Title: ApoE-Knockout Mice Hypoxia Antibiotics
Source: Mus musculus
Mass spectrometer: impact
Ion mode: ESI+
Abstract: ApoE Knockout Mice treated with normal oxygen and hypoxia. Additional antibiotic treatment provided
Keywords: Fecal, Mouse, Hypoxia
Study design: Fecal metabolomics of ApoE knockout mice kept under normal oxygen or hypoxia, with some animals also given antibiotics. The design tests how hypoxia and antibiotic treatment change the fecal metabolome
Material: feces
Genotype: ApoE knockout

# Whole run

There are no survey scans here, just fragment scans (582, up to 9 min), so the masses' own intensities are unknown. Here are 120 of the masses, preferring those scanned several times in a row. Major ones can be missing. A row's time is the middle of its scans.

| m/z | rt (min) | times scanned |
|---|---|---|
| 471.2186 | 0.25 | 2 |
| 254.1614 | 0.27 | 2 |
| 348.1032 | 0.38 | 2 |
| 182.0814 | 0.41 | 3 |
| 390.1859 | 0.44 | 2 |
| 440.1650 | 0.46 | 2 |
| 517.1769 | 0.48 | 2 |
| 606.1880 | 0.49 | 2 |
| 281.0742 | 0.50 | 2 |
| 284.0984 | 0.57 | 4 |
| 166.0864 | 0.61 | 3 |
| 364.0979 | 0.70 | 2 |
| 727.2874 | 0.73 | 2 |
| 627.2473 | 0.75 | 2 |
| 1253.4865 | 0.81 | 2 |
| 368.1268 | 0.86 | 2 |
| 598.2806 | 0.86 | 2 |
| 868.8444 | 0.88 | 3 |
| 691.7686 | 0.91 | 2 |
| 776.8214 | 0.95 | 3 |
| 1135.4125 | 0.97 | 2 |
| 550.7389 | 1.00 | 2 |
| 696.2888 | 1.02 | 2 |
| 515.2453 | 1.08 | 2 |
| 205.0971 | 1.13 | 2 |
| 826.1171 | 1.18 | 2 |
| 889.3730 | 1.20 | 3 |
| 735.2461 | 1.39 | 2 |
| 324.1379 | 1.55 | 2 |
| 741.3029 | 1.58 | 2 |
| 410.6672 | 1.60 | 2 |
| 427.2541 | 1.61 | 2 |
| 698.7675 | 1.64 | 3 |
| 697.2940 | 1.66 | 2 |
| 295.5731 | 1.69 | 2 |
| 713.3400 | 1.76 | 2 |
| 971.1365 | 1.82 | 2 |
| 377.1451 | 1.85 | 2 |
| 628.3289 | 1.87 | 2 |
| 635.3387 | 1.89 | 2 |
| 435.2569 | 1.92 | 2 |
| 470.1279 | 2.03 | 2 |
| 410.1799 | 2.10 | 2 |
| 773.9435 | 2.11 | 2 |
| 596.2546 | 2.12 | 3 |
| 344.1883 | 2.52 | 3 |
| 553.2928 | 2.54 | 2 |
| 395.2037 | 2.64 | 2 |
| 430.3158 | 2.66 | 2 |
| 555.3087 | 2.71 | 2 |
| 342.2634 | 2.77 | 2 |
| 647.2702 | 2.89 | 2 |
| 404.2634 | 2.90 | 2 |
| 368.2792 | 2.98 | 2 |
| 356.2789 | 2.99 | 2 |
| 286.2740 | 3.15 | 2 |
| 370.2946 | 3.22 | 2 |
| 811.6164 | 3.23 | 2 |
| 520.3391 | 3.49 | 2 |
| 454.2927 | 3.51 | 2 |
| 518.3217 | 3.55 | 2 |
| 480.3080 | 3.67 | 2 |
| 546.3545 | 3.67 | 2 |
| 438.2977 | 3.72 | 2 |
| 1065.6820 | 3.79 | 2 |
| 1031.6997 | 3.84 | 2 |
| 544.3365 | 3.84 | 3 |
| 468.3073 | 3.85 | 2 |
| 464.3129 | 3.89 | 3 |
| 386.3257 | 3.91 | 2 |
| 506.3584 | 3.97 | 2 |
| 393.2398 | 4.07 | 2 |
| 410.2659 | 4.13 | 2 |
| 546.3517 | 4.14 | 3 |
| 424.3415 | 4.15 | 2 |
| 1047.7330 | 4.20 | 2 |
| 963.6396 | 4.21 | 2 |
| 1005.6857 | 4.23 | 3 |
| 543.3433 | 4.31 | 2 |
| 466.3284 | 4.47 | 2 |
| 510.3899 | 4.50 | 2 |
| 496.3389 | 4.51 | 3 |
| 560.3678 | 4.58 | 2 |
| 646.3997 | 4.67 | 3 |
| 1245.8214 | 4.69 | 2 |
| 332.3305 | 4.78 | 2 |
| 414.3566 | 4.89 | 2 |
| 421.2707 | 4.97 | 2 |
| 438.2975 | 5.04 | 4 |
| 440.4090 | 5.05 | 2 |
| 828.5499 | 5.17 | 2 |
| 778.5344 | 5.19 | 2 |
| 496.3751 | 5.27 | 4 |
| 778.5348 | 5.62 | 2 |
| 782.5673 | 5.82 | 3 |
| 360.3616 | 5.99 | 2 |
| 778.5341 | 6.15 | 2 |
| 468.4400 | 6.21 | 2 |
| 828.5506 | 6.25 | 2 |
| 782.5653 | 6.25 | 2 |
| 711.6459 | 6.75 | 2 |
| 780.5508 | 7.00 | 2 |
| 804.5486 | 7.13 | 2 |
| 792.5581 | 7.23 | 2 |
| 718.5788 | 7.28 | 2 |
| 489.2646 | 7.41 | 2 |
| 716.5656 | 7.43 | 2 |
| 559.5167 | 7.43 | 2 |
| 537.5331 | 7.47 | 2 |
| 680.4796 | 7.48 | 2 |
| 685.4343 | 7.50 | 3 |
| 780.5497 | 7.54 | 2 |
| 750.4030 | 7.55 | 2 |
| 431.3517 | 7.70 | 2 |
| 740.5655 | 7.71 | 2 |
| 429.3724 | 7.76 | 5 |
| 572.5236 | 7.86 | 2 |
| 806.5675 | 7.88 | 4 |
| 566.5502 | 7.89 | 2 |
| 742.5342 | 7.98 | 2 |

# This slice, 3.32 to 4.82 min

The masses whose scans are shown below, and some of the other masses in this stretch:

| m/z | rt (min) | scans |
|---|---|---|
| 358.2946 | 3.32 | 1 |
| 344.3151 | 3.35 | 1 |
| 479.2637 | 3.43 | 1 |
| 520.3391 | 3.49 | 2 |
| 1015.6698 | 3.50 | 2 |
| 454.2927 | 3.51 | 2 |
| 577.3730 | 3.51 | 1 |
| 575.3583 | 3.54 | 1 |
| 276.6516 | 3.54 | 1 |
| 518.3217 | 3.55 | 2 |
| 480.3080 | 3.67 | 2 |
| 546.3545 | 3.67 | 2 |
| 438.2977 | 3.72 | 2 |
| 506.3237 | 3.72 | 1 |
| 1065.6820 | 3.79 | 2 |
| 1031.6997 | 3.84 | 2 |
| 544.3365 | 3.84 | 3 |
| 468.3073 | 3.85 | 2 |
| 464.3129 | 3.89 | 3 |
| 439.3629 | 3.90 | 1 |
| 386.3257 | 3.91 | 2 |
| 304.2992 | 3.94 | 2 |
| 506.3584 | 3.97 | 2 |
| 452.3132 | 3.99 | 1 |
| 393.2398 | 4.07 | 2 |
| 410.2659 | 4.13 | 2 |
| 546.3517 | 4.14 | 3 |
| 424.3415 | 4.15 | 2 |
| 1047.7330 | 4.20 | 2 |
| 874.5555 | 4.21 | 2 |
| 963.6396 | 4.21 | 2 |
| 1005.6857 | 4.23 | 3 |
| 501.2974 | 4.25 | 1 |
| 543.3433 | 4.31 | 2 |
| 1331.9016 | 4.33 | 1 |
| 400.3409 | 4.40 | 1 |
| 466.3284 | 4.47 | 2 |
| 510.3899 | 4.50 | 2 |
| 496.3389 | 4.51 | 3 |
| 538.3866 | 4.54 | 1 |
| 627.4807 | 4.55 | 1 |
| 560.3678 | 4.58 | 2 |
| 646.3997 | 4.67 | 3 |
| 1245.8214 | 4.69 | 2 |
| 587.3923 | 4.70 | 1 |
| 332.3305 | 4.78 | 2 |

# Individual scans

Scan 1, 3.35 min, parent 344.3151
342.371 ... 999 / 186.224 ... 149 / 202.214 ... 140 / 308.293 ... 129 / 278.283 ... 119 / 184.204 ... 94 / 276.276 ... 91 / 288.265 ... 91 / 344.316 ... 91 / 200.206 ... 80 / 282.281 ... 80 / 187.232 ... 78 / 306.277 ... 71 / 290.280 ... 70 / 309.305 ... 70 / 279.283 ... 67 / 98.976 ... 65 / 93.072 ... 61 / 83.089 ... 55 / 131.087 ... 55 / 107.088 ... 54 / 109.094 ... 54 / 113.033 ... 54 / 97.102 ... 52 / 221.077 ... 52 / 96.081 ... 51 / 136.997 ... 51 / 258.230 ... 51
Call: Tentative composition C20H42NO3+. Some main peaks are unassigned, so the spectrum may be mixed.

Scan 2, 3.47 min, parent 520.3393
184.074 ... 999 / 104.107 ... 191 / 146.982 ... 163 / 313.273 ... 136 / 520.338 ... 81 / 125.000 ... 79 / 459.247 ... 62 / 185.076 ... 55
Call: A weak lead: LPC 18:2, C26H50NO7P, [M+H]+. (p = 0.54).
Peak assignments:
  520.338 C26H51NO7P+ (precursor)
  313.273 C19H37O3+
  125.000 C2H6O4P+
  104.107 C5H14NO+

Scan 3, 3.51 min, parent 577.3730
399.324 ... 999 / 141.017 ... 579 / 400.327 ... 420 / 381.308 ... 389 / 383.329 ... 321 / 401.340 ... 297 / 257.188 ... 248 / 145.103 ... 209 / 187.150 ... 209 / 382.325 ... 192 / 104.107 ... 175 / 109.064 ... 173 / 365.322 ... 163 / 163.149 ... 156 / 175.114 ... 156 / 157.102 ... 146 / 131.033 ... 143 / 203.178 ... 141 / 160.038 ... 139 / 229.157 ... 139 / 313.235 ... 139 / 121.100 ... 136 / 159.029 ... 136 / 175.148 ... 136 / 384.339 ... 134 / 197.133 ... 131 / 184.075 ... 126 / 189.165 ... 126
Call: Neutral losses: C6H8O6 to 401.340. By mass alone: 163.149 C12H19+, 104.107 C5H14NO+.

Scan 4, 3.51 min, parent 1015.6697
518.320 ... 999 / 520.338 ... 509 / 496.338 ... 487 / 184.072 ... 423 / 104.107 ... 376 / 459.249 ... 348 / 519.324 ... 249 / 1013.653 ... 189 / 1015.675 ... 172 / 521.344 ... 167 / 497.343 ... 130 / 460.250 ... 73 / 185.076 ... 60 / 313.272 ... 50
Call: A weak lead: LPC 17:1, C25H50NO7P, [2M+H]+. Another ion of the same compound would help confirm this. (p = 0.67).
Peak assignments:
  1015.675 C50H101N2O14P2+ (precursor)
  313.272 C19H37O3+
  184.072 C5H15NO4P+
  104.107 C5H14NO+

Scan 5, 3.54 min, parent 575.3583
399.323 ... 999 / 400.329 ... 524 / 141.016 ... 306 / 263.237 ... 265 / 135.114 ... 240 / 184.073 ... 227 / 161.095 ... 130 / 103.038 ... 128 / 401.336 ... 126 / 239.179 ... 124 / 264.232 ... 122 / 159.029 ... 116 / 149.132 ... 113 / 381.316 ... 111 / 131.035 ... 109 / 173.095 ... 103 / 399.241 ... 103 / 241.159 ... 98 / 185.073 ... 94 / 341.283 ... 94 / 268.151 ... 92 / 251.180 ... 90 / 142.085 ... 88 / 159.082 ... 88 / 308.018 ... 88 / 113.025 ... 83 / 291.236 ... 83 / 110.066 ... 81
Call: Tentative composition C33H51O8+. This scan alone may not settle the call. (p = 0.81).
Peak assignments:
  399.323 C27H43O2+ (C6H8O6 lost)
  381.316 C27H41O+ (C6H10O7 lost)
  341.283 C24H37O+
  263.237 C18H31O+
  251.180 C19H23+
  241.159 C17H21O+
  239.179 C18H23+
  173.095 C12H13O+
  161.095 C11H13O+
  159.029 C6H7O5+
  149.132 C11H17+
  131.035 C5H7O4+
  103.038 C4H7O3+

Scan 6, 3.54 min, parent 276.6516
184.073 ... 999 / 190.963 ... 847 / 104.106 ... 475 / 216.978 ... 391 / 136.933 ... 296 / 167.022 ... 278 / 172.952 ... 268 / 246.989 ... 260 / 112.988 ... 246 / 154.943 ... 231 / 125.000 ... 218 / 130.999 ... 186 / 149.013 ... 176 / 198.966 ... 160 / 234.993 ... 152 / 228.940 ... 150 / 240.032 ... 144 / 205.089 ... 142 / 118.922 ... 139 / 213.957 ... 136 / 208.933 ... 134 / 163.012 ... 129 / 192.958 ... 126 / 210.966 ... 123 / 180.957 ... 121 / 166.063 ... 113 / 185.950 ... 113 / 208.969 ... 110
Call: Not annotated.

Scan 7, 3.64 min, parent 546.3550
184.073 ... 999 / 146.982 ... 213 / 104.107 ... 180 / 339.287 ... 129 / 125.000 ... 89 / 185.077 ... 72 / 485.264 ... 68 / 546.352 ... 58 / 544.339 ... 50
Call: Likely the lipid LPC 20:3 (C28H52NO7P, [M+H]+). (p = 0.71).
Peak assignments:
  546.352 C28H53NO7P+ (precursor)
  339.287 C21H39O3+
  184.073 C5H15NO4P+
  125.000 C2H6O4P+
  104.107 C5H14NO+

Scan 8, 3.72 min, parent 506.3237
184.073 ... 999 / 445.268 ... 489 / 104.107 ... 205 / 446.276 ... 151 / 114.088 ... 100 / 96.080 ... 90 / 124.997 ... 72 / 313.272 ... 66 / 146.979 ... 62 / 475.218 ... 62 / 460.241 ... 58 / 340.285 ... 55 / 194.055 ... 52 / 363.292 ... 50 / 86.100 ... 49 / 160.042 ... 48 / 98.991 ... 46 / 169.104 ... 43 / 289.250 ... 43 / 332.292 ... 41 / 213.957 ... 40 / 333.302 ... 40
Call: Tentative composition C25H49NO7P+. (p = 0.81). Class: Glycerophospholipids.
Peak assignments:
  445.268 C23H42O6P+ (C2H7NO lost)
  340.285 C20H38NO3+ (C5H11O4P lost)
  313.272 C19H37O3+ (C6H12NO4P lost)
  289.250 C20H33O+
  184.073 C5H15NO4P+
  104.107 C5H14NO+
  96.080 C6H10N+

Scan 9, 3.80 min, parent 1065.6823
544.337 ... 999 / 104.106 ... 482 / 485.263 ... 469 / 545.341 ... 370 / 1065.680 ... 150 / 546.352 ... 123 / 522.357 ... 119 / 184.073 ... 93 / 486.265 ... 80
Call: Ion formula C52H104N2NaO14P2+; adduct and structure open. Some main peaks are unassigned, so the spectrum may be mixed.

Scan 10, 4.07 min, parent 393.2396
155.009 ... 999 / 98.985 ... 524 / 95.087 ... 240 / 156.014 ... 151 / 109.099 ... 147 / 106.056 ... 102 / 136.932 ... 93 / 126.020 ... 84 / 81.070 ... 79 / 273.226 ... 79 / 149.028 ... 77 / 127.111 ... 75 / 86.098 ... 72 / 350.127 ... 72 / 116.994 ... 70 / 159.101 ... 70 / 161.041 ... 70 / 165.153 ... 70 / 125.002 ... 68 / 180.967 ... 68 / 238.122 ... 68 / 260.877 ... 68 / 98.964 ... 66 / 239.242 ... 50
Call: Ion C19H38O6P+, likely [M+H]+ of C19H37O6P; structure open. This scan alone may not settle the call. (p = 0.72).
Peak assignments:
  159.101 C8H15O3+
  155.009 C3H8O5P+
  127.111 C8H15O+
  98.985 H4O4P+
  81.070 C6H9+

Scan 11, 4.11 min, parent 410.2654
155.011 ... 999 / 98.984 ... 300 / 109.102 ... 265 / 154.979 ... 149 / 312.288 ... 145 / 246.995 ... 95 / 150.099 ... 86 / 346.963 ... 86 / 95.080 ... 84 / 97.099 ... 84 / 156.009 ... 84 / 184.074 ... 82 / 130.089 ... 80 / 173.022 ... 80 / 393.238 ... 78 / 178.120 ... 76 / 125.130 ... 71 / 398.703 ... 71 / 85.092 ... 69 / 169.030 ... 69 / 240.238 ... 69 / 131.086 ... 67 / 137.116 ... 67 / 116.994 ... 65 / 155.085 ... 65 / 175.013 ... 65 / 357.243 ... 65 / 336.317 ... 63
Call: Elutes with scan 10, and together they fit one molecule, C19H37O6P, as [M+H]+ there and [M+NH4]+ here. So this ion is probably C19H41NO6P+.
Structure candidates, most likely first:
  0.23 CPA(16:0/0:0), CCCCCCCCCCCCCCCC(=O)OCC1COP(=O)(O)O1 as [M+NH4]+
  0.05 CCCCCCCCCCCCCCCC(=O)NCC(O)COP(=O)(O)O as [M+H]+
  0.72 none of these
Peak assignments:
  393.238 C19H38O6P+ (NH3 lost)
  312.288 C19H38NO2+ (H3PO4 lost)
  155.085 C12H11+
  155.011 C3H8O5P+
  131.086 C10H11+
  109.102 C8H13+
  98.984 H4O4P+

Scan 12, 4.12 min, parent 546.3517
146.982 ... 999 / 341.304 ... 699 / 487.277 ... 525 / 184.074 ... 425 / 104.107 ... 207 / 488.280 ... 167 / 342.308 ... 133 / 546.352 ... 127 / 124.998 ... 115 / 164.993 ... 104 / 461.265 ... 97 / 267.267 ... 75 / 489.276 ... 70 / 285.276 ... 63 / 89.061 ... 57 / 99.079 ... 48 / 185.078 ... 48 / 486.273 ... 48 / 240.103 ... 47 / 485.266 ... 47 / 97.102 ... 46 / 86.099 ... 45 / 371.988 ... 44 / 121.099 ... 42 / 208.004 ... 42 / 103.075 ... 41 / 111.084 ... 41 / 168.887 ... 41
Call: Likely the lipid LPC 18:0 (C26H54NO7P, [M+Na]+). (p = 0.75).
Peak assignments:
  546.352 C26H54NNaO7P+ (precursor)
  487.277 C23H45NaO7P+ (C3H9N lost)
  461.265 C21H43NaO7P+ (C5H11N lost)
  341.304 C21H41O3+
  285.276 C18H37O2+
  267.267 C18H35O+
  146.982 C2H5NaO4P+
  104.107 C5H14NO+
  103.075 C5H11O2+
  99.079 C6H11O+
  97.102 C7H13+

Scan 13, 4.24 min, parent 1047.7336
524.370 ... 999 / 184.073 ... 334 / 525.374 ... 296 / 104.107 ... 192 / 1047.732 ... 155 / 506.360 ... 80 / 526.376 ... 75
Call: Appears at about the same time as scan 12, and the two masses fit one molecule, C26H54NO7P, as [M+Na]+ there and [2M+H]+ here. The ion is then C52H109N2O14P2+.

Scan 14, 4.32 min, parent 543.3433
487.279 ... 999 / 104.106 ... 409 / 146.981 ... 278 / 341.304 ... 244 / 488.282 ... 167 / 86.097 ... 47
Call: A weak lead: LPS 18:0, C24H48NO9P, [M+NH4]+. Another ion of the same compound would help confirm this. (p = 0.57).
Peak assignments:
  487.279 C20H44N2O9P+ (C4H8 lost)
  341.304 C21H41O3+
  104.106 C5H14NO+
  86.097 C5H12N+

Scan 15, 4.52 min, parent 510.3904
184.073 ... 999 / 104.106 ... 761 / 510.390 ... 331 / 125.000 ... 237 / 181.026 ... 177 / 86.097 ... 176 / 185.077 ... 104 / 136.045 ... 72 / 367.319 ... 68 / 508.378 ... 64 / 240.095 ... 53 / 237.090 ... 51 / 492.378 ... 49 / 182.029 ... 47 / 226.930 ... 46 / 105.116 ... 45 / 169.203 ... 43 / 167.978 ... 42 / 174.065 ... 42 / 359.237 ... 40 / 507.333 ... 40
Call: Likely the lipid LPC O-18:0 (C26H56NO6P, [M+H]+). (p = 0.72).
Peak assignments:
  510.390 C26H57NO6P+ (precursor)
  492.378 C26H55NO5P+ (H2O lost)
  367.319 C23H43O3+
  184.073 C5H15NO4P+
  181.026 C5H10O5P+
  125.000 C2H6O4P+
  104.106 C5H14NO+
  86.097 C5H12N+

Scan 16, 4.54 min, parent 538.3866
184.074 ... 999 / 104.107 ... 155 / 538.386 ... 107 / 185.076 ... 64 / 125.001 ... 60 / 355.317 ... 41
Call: Lipid: LPC 19:0 (C27H56NO7P, [M+H]+).
Peak assignments:
  538.386 C27H57NO7P+ (precursor)
  125.001 C2H6O4P+
  104.107 C5H14NO+

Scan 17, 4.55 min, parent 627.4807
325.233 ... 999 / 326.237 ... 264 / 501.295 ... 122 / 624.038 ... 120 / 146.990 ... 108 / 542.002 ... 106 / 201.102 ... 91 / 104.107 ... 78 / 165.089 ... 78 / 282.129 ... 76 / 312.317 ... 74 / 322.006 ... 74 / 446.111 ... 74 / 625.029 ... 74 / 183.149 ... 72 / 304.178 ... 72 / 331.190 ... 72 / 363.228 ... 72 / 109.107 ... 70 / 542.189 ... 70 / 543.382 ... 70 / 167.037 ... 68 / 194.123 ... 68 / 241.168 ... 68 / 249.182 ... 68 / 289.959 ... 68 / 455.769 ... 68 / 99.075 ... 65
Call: Tentative composition C34H68NaO8+. This scan alone may not settle the call. (p = 0.74).
Peak assignments:
  543.382 C28H56NaO8+ (C6H12 lost)
  325.233 C17H34NaO4+
  165.089 C8H14NaO2+

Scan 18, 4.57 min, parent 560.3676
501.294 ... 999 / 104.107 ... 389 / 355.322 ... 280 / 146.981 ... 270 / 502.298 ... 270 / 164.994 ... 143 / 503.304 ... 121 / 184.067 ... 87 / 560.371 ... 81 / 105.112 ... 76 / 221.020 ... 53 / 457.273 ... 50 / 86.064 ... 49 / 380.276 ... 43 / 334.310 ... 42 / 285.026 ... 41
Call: Elutes with scan 16, and together they fit one molecule, C27H56NO7P, as [M+H]+ there and [M+Na]+ here. A weak lead: LPC 19:0, C27H56NO7P, [M+Na]+. (p = 0.54).
Peak assignments:
  560.371 C27H56NNaO7P+ (precursor)
  501.294 C24H47NaO7P+ (C3H9N lost)
  380.276 C20H39NNaO4+ (C7H17O3P lost)
  355.322 C22H43O3+
  146.981 C2H5NaO4P+
  104.107 C5H14NO+

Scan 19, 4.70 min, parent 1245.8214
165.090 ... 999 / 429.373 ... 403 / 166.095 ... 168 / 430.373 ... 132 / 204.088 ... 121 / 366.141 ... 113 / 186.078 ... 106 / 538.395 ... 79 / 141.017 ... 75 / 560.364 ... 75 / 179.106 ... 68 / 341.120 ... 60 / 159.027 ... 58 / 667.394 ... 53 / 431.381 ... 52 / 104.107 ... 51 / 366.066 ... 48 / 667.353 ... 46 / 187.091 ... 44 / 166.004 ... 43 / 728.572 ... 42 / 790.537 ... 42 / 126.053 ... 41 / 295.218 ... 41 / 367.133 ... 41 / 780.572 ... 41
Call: Tentative composition C70H117O18+. (p = 0.77).
Peak assignments:
  429.373 C29H49O2+
  367.133 C25H19O3+
  341.120 C16H21O8+
  179.106 C11H15O2+
  165.090 C10H13O2+
  159.027 C6H7O5+
  141.017 C6H5O4+

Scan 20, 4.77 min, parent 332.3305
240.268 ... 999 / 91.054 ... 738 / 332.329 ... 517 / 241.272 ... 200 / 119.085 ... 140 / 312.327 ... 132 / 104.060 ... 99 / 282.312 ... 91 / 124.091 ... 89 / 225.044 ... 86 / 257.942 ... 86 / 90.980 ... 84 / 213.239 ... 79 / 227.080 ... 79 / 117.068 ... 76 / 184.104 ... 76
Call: Likely Benzyl-dimethyl-tetradecylammonium, CCCCCCCCCCCCCC[N+](C)(C)Cc1ccccc1 or a close isomer (C23H42N, [M]+). (p = 0.90). Class: Benzene and substituted derivatives. This scan alone may not settle the call.
Peak assignments:
  332.329 C23H42N+ (precursor)
  240.268 C16H34N+ (C7H8 lost)
  119.085 C9H11+
  91.054 C7H7+

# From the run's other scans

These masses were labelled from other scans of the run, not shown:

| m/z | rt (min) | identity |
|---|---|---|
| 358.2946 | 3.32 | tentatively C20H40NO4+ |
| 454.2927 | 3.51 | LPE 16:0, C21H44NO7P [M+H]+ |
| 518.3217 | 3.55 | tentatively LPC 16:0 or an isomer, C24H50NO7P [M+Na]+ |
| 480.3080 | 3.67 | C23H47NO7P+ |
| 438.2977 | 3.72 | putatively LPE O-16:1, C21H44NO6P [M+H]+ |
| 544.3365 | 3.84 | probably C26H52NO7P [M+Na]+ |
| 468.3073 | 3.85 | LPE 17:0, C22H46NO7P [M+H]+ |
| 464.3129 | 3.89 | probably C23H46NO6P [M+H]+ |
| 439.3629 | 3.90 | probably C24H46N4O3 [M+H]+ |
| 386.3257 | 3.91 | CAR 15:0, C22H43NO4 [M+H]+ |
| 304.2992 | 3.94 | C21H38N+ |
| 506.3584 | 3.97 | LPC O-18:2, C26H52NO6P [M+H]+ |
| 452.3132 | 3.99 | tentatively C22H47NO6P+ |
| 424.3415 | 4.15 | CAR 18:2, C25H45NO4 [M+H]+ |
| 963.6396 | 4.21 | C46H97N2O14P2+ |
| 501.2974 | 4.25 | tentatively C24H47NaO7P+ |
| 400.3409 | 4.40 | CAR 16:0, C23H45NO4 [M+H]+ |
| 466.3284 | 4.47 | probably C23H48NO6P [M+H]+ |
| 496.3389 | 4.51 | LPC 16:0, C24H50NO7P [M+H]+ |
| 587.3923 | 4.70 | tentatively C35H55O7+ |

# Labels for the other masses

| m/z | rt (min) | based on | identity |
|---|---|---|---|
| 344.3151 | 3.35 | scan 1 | tentatively C20H42NO3+ (the spectrum may be mixed) |
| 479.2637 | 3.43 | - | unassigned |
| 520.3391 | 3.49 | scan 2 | tentatively LPC 18:2, C26H50NO7P [M+H]+ |
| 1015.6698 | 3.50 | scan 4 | tentatively LPC 17:1, C25H50NO7P [2M+H]+ |
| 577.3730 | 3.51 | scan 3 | unassigned |
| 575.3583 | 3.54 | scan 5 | tentatively C33H51O8+ |
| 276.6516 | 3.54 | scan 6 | unassigned |
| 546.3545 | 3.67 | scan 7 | likely LPC 20:3, C28H52NO7P [M+H]+ |
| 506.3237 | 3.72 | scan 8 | tentatively C25H49NO7P+ |
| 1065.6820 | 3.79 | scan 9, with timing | probably [2M+Na]+ of the molecule that gives 544.3365 (C26H52NO7P) |
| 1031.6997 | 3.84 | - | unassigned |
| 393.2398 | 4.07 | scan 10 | probably C19H37O6P [M+H]+ |
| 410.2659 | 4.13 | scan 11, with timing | probably [M+NH4]+ of the molecule that gives 393.2398 (C19H37O6P) |
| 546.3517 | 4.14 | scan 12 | likely LPC 18:0, C26H54NO7P [M+Na]+ |
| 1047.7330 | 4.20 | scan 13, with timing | probably [2M+H]+ of the molecule that gives 546.3517 (likely LPC 18:0) |
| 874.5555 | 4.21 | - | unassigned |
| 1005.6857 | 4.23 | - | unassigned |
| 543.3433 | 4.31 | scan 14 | tentatively LPS 18:0, C24H48NO9P [M+NH4]+ |
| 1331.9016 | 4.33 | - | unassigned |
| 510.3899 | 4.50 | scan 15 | likely LPC O-18:0, C26H56NO6P [M+H]+ |
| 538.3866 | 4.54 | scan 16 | LPC 19:0, C27H56NO7P [M+H]+ |
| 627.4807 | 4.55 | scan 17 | tentatively C34H68NaO8+ |
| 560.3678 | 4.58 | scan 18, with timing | probably [M+Na]+ of the molecule that gives 538.3866 (LPC 19:0) |
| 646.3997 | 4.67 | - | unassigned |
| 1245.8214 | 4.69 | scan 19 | tentatively C70H117O18+ |
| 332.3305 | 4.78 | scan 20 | likely Benzyl-dimethyl-tetradecylammonium or an isomer, C23H42N [M]+, usually a lab contaminant |

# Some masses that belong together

- At 3.84 min, 2 masses probably come from one molecule, C26H52NO7P: 544.3365 [M+Na]+ and 1065.6820 [2M+Na]+.
- At 4.07 min, 2 masses probably come from one molecule, C19H37O6P: 393.2398 [M+H]+ and 410.2659 [M+NH4]+.
- At 4.14 min, 2 masses probably come from one molecule, likely LPC 18:0 (C26H54NO7P): 546.3517 [M+Na]+ and 1047.7330 [2M+H]+.
- At 4.54 min, 2 masses probably come from one molecule, LPC 19:0 (C27H56NO7P): 538.3866 [M+H]+ and 560.3678 [M+Na]+.